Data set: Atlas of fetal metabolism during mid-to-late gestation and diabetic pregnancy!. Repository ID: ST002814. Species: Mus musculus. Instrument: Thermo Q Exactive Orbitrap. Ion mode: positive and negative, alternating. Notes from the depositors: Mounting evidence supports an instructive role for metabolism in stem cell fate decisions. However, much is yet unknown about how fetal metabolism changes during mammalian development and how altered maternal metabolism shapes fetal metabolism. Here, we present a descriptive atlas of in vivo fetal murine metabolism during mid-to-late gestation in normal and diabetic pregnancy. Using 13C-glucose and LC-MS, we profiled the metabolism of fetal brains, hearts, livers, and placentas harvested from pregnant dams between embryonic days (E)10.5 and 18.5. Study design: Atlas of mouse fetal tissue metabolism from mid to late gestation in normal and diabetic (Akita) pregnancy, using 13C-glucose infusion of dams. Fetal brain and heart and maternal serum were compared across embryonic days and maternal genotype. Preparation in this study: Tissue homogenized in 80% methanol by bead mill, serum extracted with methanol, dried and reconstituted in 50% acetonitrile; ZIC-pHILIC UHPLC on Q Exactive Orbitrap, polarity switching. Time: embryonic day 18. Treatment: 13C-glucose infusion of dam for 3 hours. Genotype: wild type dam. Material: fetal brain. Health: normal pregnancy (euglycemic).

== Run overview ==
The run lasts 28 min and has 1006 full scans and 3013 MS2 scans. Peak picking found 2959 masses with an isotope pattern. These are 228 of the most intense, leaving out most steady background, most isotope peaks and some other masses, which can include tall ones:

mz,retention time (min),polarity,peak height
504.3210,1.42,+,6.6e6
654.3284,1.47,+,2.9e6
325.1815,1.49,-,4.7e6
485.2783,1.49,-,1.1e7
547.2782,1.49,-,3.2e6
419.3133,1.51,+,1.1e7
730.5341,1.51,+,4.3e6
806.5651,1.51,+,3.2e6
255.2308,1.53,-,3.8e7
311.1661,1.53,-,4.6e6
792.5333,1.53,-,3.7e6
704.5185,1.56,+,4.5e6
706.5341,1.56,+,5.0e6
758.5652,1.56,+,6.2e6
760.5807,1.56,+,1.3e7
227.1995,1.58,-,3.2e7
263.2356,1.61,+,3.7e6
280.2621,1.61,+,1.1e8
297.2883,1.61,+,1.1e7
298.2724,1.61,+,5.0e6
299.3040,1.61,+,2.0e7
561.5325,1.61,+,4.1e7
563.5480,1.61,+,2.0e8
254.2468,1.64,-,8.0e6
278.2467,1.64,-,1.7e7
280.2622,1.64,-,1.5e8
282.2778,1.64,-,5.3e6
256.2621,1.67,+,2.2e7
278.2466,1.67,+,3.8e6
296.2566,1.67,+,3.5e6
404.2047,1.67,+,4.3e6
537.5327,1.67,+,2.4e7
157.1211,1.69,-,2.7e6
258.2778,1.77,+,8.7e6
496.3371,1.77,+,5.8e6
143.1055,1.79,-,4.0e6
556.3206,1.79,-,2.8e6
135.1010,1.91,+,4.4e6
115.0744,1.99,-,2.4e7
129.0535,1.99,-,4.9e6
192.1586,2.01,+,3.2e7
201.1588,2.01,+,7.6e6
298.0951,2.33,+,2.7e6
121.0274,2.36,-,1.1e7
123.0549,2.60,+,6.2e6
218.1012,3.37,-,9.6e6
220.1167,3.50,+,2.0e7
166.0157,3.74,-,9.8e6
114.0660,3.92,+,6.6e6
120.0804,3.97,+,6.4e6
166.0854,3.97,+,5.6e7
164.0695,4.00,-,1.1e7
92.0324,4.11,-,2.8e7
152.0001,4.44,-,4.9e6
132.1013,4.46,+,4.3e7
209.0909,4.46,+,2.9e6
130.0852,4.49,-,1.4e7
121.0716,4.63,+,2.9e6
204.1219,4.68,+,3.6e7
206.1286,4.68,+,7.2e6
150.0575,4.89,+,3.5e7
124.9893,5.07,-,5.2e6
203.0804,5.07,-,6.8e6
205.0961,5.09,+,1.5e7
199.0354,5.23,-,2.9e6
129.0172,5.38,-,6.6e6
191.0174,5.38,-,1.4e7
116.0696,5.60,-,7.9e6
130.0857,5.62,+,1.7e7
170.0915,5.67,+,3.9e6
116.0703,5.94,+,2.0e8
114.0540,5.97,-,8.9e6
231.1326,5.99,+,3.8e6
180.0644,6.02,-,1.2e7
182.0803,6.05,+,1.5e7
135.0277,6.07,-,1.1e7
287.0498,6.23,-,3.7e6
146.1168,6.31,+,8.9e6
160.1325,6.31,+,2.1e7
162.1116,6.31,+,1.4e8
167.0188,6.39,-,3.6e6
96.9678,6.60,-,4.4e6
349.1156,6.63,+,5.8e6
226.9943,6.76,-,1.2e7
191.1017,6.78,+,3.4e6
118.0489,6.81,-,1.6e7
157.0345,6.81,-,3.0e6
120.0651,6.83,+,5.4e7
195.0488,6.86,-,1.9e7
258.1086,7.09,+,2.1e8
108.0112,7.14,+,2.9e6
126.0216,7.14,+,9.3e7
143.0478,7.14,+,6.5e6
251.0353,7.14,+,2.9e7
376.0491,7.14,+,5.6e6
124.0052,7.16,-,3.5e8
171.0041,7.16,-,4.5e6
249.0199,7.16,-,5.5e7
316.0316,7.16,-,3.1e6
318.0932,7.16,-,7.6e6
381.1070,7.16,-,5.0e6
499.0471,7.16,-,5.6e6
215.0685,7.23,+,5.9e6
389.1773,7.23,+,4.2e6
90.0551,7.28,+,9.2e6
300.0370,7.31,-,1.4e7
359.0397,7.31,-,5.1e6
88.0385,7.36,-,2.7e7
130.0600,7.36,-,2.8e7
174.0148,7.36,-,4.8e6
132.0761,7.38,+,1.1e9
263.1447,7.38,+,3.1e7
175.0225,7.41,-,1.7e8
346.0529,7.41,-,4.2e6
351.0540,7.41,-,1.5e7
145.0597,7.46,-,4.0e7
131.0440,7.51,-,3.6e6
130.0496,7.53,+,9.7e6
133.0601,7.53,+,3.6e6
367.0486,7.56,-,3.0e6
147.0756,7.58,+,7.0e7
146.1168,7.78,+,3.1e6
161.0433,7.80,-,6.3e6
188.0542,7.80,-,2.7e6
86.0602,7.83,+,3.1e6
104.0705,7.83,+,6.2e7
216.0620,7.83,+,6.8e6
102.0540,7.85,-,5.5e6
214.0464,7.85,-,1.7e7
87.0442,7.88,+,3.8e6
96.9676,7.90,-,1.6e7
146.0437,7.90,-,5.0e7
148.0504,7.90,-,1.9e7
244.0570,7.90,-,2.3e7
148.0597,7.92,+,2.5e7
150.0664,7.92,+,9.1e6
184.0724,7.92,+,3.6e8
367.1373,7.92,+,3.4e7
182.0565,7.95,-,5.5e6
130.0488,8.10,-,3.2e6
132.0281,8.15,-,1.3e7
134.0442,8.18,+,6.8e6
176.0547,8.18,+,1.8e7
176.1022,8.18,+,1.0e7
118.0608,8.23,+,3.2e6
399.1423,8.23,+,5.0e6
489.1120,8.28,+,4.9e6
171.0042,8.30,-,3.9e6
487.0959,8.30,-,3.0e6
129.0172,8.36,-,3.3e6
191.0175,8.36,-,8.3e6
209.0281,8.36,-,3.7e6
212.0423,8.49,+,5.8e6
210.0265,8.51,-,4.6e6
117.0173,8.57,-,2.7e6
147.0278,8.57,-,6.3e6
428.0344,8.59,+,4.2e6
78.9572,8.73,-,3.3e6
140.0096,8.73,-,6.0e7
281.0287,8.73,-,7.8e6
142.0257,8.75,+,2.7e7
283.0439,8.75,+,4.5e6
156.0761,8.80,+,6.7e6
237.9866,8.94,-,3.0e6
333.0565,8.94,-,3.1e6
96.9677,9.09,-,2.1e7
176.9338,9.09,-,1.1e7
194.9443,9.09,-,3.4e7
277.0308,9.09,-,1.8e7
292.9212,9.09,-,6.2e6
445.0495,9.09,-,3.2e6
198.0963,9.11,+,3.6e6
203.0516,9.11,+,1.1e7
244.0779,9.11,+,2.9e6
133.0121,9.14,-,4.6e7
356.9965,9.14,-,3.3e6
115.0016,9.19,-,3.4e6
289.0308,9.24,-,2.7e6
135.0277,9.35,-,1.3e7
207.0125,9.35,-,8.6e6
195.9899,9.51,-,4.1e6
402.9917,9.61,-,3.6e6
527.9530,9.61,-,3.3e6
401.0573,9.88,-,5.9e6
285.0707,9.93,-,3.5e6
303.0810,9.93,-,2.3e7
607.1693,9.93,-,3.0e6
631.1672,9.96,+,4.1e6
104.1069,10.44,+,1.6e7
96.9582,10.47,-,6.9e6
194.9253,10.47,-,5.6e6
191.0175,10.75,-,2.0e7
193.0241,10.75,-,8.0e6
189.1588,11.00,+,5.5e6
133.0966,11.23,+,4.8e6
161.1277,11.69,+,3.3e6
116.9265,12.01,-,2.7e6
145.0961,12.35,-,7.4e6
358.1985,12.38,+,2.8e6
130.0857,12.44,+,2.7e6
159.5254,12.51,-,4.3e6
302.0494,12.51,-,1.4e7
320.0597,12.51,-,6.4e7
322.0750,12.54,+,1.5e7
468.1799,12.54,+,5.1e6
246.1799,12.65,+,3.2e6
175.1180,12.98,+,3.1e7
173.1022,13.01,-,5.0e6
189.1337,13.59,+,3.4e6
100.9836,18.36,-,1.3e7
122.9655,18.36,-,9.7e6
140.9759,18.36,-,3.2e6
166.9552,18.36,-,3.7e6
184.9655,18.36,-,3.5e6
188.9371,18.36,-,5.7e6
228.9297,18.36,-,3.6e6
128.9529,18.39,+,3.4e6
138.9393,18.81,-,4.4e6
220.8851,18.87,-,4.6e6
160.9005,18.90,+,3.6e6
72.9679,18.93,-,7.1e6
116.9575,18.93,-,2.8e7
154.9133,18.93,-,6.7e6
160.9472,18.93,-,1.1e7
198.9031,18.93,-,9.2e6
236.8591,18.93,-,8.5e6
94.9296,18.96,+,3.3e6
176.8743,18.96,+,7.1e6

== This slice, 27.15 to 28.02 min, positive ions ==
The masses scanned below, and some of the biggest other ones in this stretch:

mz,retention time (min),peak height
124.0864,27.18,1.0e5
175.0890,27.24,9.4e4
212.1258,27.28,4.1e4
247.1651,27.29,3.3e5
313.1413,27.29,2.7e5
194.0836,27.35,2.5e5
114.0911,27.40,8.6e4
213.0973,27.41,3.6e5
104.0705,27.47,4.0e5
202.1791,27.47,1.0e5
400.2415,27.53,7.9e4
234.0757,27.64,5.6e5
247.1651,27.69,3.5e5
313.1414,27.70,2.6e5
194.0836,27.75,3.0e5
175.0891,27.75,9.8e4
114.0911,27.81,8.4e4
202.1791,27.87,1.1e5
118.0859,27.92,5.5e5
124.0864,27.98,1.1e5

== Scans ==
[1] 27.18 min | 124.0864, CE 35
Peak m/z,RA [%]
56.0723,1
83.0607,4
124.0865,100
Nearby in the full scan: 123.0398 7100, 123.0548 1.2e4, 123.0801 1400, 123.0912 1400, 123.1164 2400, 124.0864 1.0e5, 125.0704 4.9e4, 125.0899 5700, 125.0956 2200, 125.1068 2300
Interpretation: The ion is C6H10N3+. A better scan would help confirm this. Estimated probability 0.94.
Fragment ions: m/z 83.0607 C4H7N2+ loss of C2H3N; m/z 124.0865 precursor

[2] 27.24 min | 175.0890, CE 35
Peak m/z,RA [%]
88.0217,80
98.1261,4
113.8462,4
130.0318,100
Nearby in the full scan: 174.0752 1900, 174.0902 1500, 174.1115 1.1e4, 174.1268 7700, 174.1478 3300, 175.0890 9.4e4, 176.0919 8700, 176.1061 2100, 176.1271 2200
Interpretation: C7H15N2OS+; most likely C7H14N2OS as [M+H]+. No structure assigned. Estimated probability 0.87.
Fragment ions: m/z 88.0217 C3H6NS+ loss of C4H9NO; m/z 130.0318 C5H8NOS+ loss of C2H7N

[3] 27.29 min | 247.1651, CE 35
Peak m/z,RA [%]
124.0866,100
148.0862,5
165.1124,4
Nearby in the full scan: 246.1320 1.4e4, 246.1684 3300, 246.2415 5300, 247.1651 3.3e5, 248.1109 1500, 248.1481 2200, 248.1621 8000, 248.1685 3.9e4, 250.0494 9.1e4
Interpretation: Best ion formula, uncertain: C12H19N6+. Estimated probability 0.74.
Fragment ions: m/z 124.0866 C6H10N3+; m/z 148.0862 C8H10N3+ loss of C4H9N3; m/z 165.1124 C8H13N4+ loss of C4H6N2

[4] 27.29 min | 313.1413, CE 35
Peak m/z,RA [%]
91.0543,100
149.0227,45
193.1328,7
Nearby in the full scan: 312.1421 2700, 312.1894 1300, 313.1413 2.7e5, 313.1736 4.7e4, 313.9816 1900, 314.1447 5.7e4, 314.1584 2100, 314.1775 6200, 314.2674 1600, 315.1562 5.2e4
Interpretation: [M+H]+ of C19H20O4; probably Benzyl butyl phthalate, CCCCOC(=O)c1ccccc1C(=O)OCc1ccccc1 or a near isomer. Estimated probability 0.86.
Fragment ions: m/z 91.0543 C7H7+; m/z 149.0227 C8H5O3+

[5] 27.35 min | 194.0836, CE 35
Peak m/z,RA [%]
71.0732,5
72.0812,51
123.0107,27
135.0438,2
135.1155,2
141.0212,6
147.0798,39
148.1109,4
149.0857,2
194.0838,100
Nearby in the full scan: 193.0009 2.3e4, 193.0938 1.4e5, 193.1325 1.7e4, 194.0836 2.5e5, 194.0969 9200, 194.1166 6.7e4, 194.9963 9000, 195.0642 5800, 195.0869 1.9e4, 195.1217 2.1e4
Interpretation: C7H16NO3S+; most likely C7H17NO4S as [M+H-H2O]+. No structure assigned. A better scan would help confirm this. Estimated probability 0.71.
Fragment ions: m/z 72.0812 C4H10N+; m/z 123.0107 C3H7O3S+ loss of C4H9N; m/z 194.0838 precursor
Structure candidates for C7H17NO4S [M+H-H2O]+, most likely first: 3-[2-hydroxypropyl(methyl)amino]propane-1-sulfonic acid, CC(O)CN(C)CCCS(=O)(=O)O: 0.32; other: 0.68

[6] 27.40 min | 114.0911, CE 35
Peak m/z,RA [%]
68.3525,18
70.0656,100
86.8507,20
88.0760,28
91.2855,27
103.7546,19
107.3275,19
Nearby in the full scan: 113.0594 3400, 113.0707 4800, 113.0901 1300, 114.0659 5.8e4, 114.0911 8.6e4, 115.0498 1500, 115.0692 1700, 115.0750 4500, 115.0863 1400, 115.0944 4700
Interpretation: C6H12NO+; most likely C6H11NO as [M+H]+. No structure assigned. Estimated probability 0.86.
Fragment ions: m/z 70.0656 C4H8N+ loss of C2H4O; m/z 88.0760 C4H10NO+ loss of C2H2
Structure candidates for C6H13NO2 [M+H-H2O]+, most likely first: 4-(2-Hydroxyethyl)morpholine, OCCN1CCOCC1: 0.16; other: 0.84

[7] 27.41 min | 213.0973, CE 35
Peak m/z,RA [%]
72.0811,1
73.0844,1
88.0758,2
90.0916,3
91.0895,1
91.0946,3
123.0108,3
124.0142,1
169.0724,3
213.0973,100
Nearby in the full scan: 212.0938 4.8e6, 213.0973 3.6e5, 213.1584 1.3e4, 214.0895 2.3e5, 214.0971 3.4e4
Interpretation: The ion is C7H18NO4S+. What was isolated is the M+1 isotope of that ion.

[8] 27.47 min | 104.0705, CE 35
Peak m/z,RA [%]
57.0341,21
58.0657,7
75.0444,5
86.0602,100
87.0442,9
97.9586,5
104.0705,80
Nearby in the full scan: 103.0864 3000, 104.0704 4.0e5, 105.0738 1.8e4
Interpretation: Tentatively 3-aminoisobutanoic acid, CC(CN)C(=O)O (C4H9NO2, [M+H]+). Estimated probability 0.62.
Fragment ions: m/z 57.0341 C3H5O+ loss of CH5NO; m/z 58.0657 C3H8N+ loss of CH2O2; m/z 75.0444 C3H7O2+ loss of CH3N; m/z 86.0602 C4H8NO+ loss of H2O; m/z 87.0442 C4H7O2+ loss of NH3; m/z 104.0705 precursor
Structure candidates for C4H9NO2 [M+H]+, most likely first: 3-aminoisobutanoic acid, CC(CN)C(=O)O: 0.62; other: 0.38

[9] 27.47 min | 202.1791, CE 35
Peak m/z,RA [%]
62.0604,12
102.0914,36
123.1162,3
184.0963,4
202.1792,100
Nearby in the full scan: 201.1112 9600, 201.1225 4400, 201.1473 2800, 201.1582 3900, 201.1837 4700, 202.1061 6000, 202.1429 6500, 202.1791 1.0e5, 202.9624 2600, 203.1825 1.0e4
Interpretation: [M+H]+ of C11H23NO2, probably 4-Hydroxy-1-(2-hydroxyethyl)-2,2,6,6-tetramethylpiperidine, CC1(C)CC(O)CC(C)(C)N1CCO. Estimated probability 0.78.
Fragment ions: m/z 62.0604 C2H8NO+; m/z 102.0914 C5H12NO+; m/z 123.1162 C9H15+; m/z 202.1792 precursor
Structure candidates for C11H23NO2 [M+H]+, most likely first: 4-Hydroxy-1-(2-hydroxyethyl)-2,2,6,6-tetramethylpiperidine, CC1(C)CC(O)CC(C)(C)N1CCO: 0.78; 1-(2-hydroxyethyl)-2,2,5,6-tetramethylpiperidin-4-ol, CC1C(O)CC(C)(C)N(CCO)C1C: 0.04; 1-(2-hydroxyethyl)-2,2,5,5-tetramethylpiperidin-4-ol, CC1(C)CN(CCO)C(C)(C)CC1O: 0.04; other: 0.14

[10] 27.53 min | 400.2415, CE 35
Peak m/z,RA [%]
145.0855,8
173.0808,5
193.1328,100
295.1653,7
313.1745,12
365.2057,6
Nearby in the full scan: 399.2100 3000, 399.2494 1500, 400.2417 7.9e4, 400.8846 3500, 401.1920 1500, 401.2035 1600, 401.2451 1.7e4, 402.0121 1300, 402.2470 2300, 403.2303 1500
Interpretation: Ranked ion formulas (unconfirmed): C19H34N3O6+, score 0.86. If right, neutral C19H33N3O6, [M+H]+. Assuming C19H34N3O6+: fragment formulas: 365.2057 C19H29N2O5+, 313.1745 C15H25N2O5+, 295.1653 C15H23N2O4+, 193.1328 C11H17N2O+, 173.0808 C8H13O4+, 145.0855 C7H13O3+.

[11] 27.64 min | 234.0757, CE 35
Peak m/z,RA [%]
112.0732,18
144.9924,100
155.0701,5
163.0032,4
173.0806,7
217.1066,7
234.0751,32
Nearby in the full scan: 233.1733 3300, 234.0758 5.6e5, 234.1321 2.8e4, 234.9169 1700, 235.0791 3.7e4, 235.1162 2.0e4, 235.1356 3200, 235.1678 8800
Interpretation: Tentatively C[N+](C)(CCO)CCCS(=O)(=O)[O-] (C7H17NO4S, [M+Na]+). Estimated probability 0.59.
Fragment ions: m/z 112.0732 C4H11NNaO+; m/z 144.9924 C3H6NaO3S+ loss of C4H11NO; m/z 234.0751 precursor
Structure candidates for C7H17NO4S [M+Na]+, most likely first: C[N+](C)(CCO)CCCS(=O)(=O)[O-]: 0.59; other: 0.41

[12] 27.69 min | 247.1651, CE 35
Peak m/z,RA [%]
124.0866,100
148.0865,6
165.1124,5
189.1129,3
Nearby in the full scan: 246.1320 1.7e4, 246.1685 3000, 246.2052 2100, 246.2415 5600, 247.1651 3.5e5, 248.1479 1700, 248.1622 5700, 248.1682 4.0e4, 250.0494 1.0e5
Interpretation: Best ion formula, uncertain: C12H19N6+. Estimated probability 0.74.
Fragment ions: m/z 124.0866 C6H10N3+; m/z 148.0865 C8H10N3+ loss of C4H9N3; m/z 165.1124 C8H13N4+ loss of C4H6N2

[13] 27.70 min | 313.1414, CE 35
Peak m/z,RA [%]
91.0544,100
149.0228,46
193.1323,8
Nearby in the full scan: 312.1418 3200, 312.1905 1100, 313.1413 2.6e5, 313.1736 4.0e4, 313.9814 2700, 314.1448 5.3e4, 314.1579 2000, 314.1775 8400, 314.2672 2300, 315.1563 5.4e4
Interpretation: [M+H]+ of C19H20O4; probably Benzyl butyl phthalate, CCCCOC(=O)c1ccccc1C(=O)OCc1ccccc1 or a near isomer. Estimated probability 0.86.
Fragment ions: m/z 91.0544 C7H7+; m/z 149.0228 C8H5O3+

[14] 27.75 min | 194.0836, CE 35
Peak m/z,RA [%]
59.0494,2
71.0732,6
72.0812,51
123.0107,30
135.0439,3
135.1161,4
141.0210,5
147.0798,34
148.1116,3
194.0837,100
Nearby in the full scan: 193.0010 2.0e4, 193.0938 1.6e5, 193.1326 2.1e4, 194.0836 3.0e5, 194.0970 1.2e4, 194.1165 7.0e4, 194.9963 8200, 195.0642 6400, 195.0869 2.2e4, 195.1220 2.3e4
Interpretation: Best ion formula, uncertain: C7H16NO3S+. Estimated probability 0.77.
Fragment ions: m/z 72.0812 C4H10N+; m/z 123.0107 C3H7O3S+ loss of C4H9N; m/z 194.0837 precursor

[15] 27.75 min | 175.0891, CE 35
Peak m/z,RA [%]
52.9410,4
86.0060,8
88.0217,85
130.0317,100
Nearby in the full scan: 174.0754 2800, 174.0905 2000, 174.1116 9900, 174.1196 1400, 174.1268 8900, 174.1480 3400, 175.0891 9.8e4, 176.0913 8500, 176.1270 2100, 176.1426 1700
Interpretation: Tentatively N,N-dimethylmorpholine-4-carbothioamide, CN(C)C(=S)N1CCOCC1 (C7H14N2OS, [M+H]+). Estimated probability 0.59.
Fragment ions: m/z 86.0060 C3H4NS+ loss of C4H11NO; m/z 88.0217 C3H6NS+ loss of C4H9NO; m/z 130.0317 C5H8NOS+ loss of C2H7N
Structure candidates for C7H14N2OS [M+H]+, most likely first: N,N-dimethylmorpholine-4-carbothioamide, CN(C)C(=S)N1CCOCC1: 0.59; other: 0.41

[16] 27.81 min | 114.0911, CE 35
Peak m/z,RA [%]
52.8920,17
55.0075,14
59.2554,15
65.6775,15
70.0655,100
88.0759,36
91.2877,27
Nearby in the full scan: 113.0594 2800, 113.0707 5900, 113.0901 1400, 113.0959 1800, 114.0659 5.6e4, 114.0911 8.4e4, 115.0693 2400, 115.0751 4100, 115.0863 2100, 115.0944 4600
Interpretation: C6H12NO+; most likely C6H11NO as [M+H]+. No structure assigned. Estimated probability 0.72.
Fragment ions: m/z 70.0655 C4H8N+ loss of C2H4O; m/z 88.0759 C4H10NO+ loss of C2H2
Structure candidates for C6H11NO [M+H]+, most likely first: 2,4,5-trimethyl-2,5-dihydro-1,3-oxazole, CC1=NC(C)OC1C: 0.26; other: 0.74

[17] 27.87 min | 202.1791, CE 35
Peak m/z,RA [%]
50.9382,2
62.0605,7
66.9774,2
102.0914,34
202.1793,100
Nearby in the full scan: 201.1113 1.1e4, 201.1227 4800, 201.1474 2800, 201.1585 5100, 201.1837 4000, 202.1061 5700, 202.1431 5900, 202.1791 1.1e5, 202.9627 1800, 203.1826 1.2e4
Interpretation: [M+H]+ of C11H23NO2, probably 4-Hydroxy-1-(2-hydroxyethyl)-2,2,6,6-tetramethylpiperidine, CC1(C)CC(O)CC(C)(C)N1CCO. Estimated probability 0.77.
Fragment ions: m/z 62.0605 C2H8NO+; m/z 102.0914 C5H12NO+; m/z 202.1793 precursor
Structure candidates for C11H23NO2 [M+H]+, most likely first: 4-Hydroxy-1-(2-hydroxyethyl)-2,2,6,6-tetramethylpiperidine, CC1(C)CC(O)CC(C)(C)N1CCO: 0.77; other: 0.23

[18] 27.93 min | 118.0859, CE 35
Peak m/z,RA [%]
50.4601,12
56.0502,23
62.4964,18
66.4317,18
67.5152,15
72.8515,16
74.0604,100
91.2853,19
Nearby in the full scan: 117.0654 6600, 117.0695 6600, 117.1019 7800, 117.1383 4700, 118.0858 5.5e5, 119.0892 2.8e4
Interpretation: The ion is C5H12NO2+. Estimated probability 0.99.
Fragment ions: m/z 56.0502 C3H6N+ loss of C2H6O2; m/z 74.0604 C3H8NO+ loss of C2H4O

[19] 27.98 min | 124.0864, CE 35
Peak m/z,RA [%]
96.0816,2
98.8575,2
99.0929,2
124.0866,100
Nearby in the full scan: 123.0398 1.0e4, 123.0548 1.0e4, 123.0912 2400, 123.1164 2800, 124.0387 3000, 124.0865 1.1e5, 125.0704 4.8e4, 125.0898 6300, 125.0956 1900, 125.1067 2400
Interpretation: Best ion formula, uncertain: C6H10N3+. A better scan would help confirm this.

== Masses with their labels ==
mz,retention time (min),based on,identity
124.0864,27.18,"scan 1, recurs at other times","probably C6H10N3+ (perhaps background, or a peak's tail)"
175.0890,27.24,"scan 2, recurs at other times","probably C7H14N2OS [M+H]+ (perhaps background, or a peak's tail)"
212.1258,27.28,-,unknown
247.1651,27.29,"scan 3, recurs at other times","tentatively C12H19N6+ (perhaps background, or a peak's tail)"
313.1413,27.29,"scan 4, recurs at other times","likely Benzyl butyl phthalate or an isomer, C19H20O4 [M+H]+, usually a lab contaminant (perhaps background, or a peak's tail)"
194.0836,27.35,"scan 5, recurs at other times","probably C7H17NO4S [M+H-H2O]+ (perhaps background, or a peak's tail)"
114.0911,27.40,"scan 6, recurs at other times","probably C6H11NO [M+H]+ (perhaps background, or a peak's tail)"
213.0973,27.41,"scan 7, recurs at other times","perhaps an isotope peak of C7H18NO4S+ (perhaps background, or a peak's tail)"
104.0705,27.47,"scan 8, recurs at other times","tentatively 3-aminoisobutanoic acid, C4H9NO2 [M+H]+ (perhaps background, or a peak's tail)"
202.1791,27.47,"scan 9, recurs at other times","likely 4-Hydroxy-1-(2-hydroxyethyl)-2,2,6,6-tetramethylpiperidine, C11H23NO2 [M+H]+, usually a lab contaminant (perhaps background, or a peak's tail)"
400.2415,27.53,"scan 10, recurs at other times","unknown (perhaps background, or a peak's tail)"
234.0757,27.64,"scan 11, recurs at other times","tentatively C[N+](C)(CCO)CCCS(=O)(=O)[O-], C7H17NO4S [M+Na]+, usually a lab contaminant (perhaps background, or a peak's tail)"
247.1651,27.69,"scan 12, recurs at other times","tentatively C12H19N6+ (perhaps background, or a peak's tail)"
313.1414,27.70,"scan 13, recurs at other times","likely Benzyl butyl phthalate or an isomer, C19H20O4 [M+H]+, usually a lab contaminant (perhaps background, or a peak's tail)"
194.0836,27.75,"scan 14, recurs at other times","tentatively C7H16NO3S+ (perhaps background, or a peak's tail)"
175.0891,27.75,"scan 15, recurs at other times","tentatively N,N-dimethylmorpholine-4-carbothioamide, C7H14N2OS [M+H]+ (perhaps background, or a peak's tail)"
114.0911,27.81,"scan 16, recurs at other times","probably C6H11NO [M+H]+ (perhaps background, or a peak's tail)"
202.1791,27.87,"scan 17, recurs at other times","likely 4-Hydroxy-1-(2-hydroxyethyl)-2,2,6,6-tetramethylpiperidine, C11H23NO2 [M+H]+, usually a lab contaminant (perhaps background, or a peak's tail)"
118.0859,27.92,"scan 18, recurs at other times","C5H12NO2+ (perhaps background, or a peak's tail)"
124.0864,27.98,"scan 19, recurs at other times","tentatively C6H10N3+ (perhaps background, or a peak's tail)"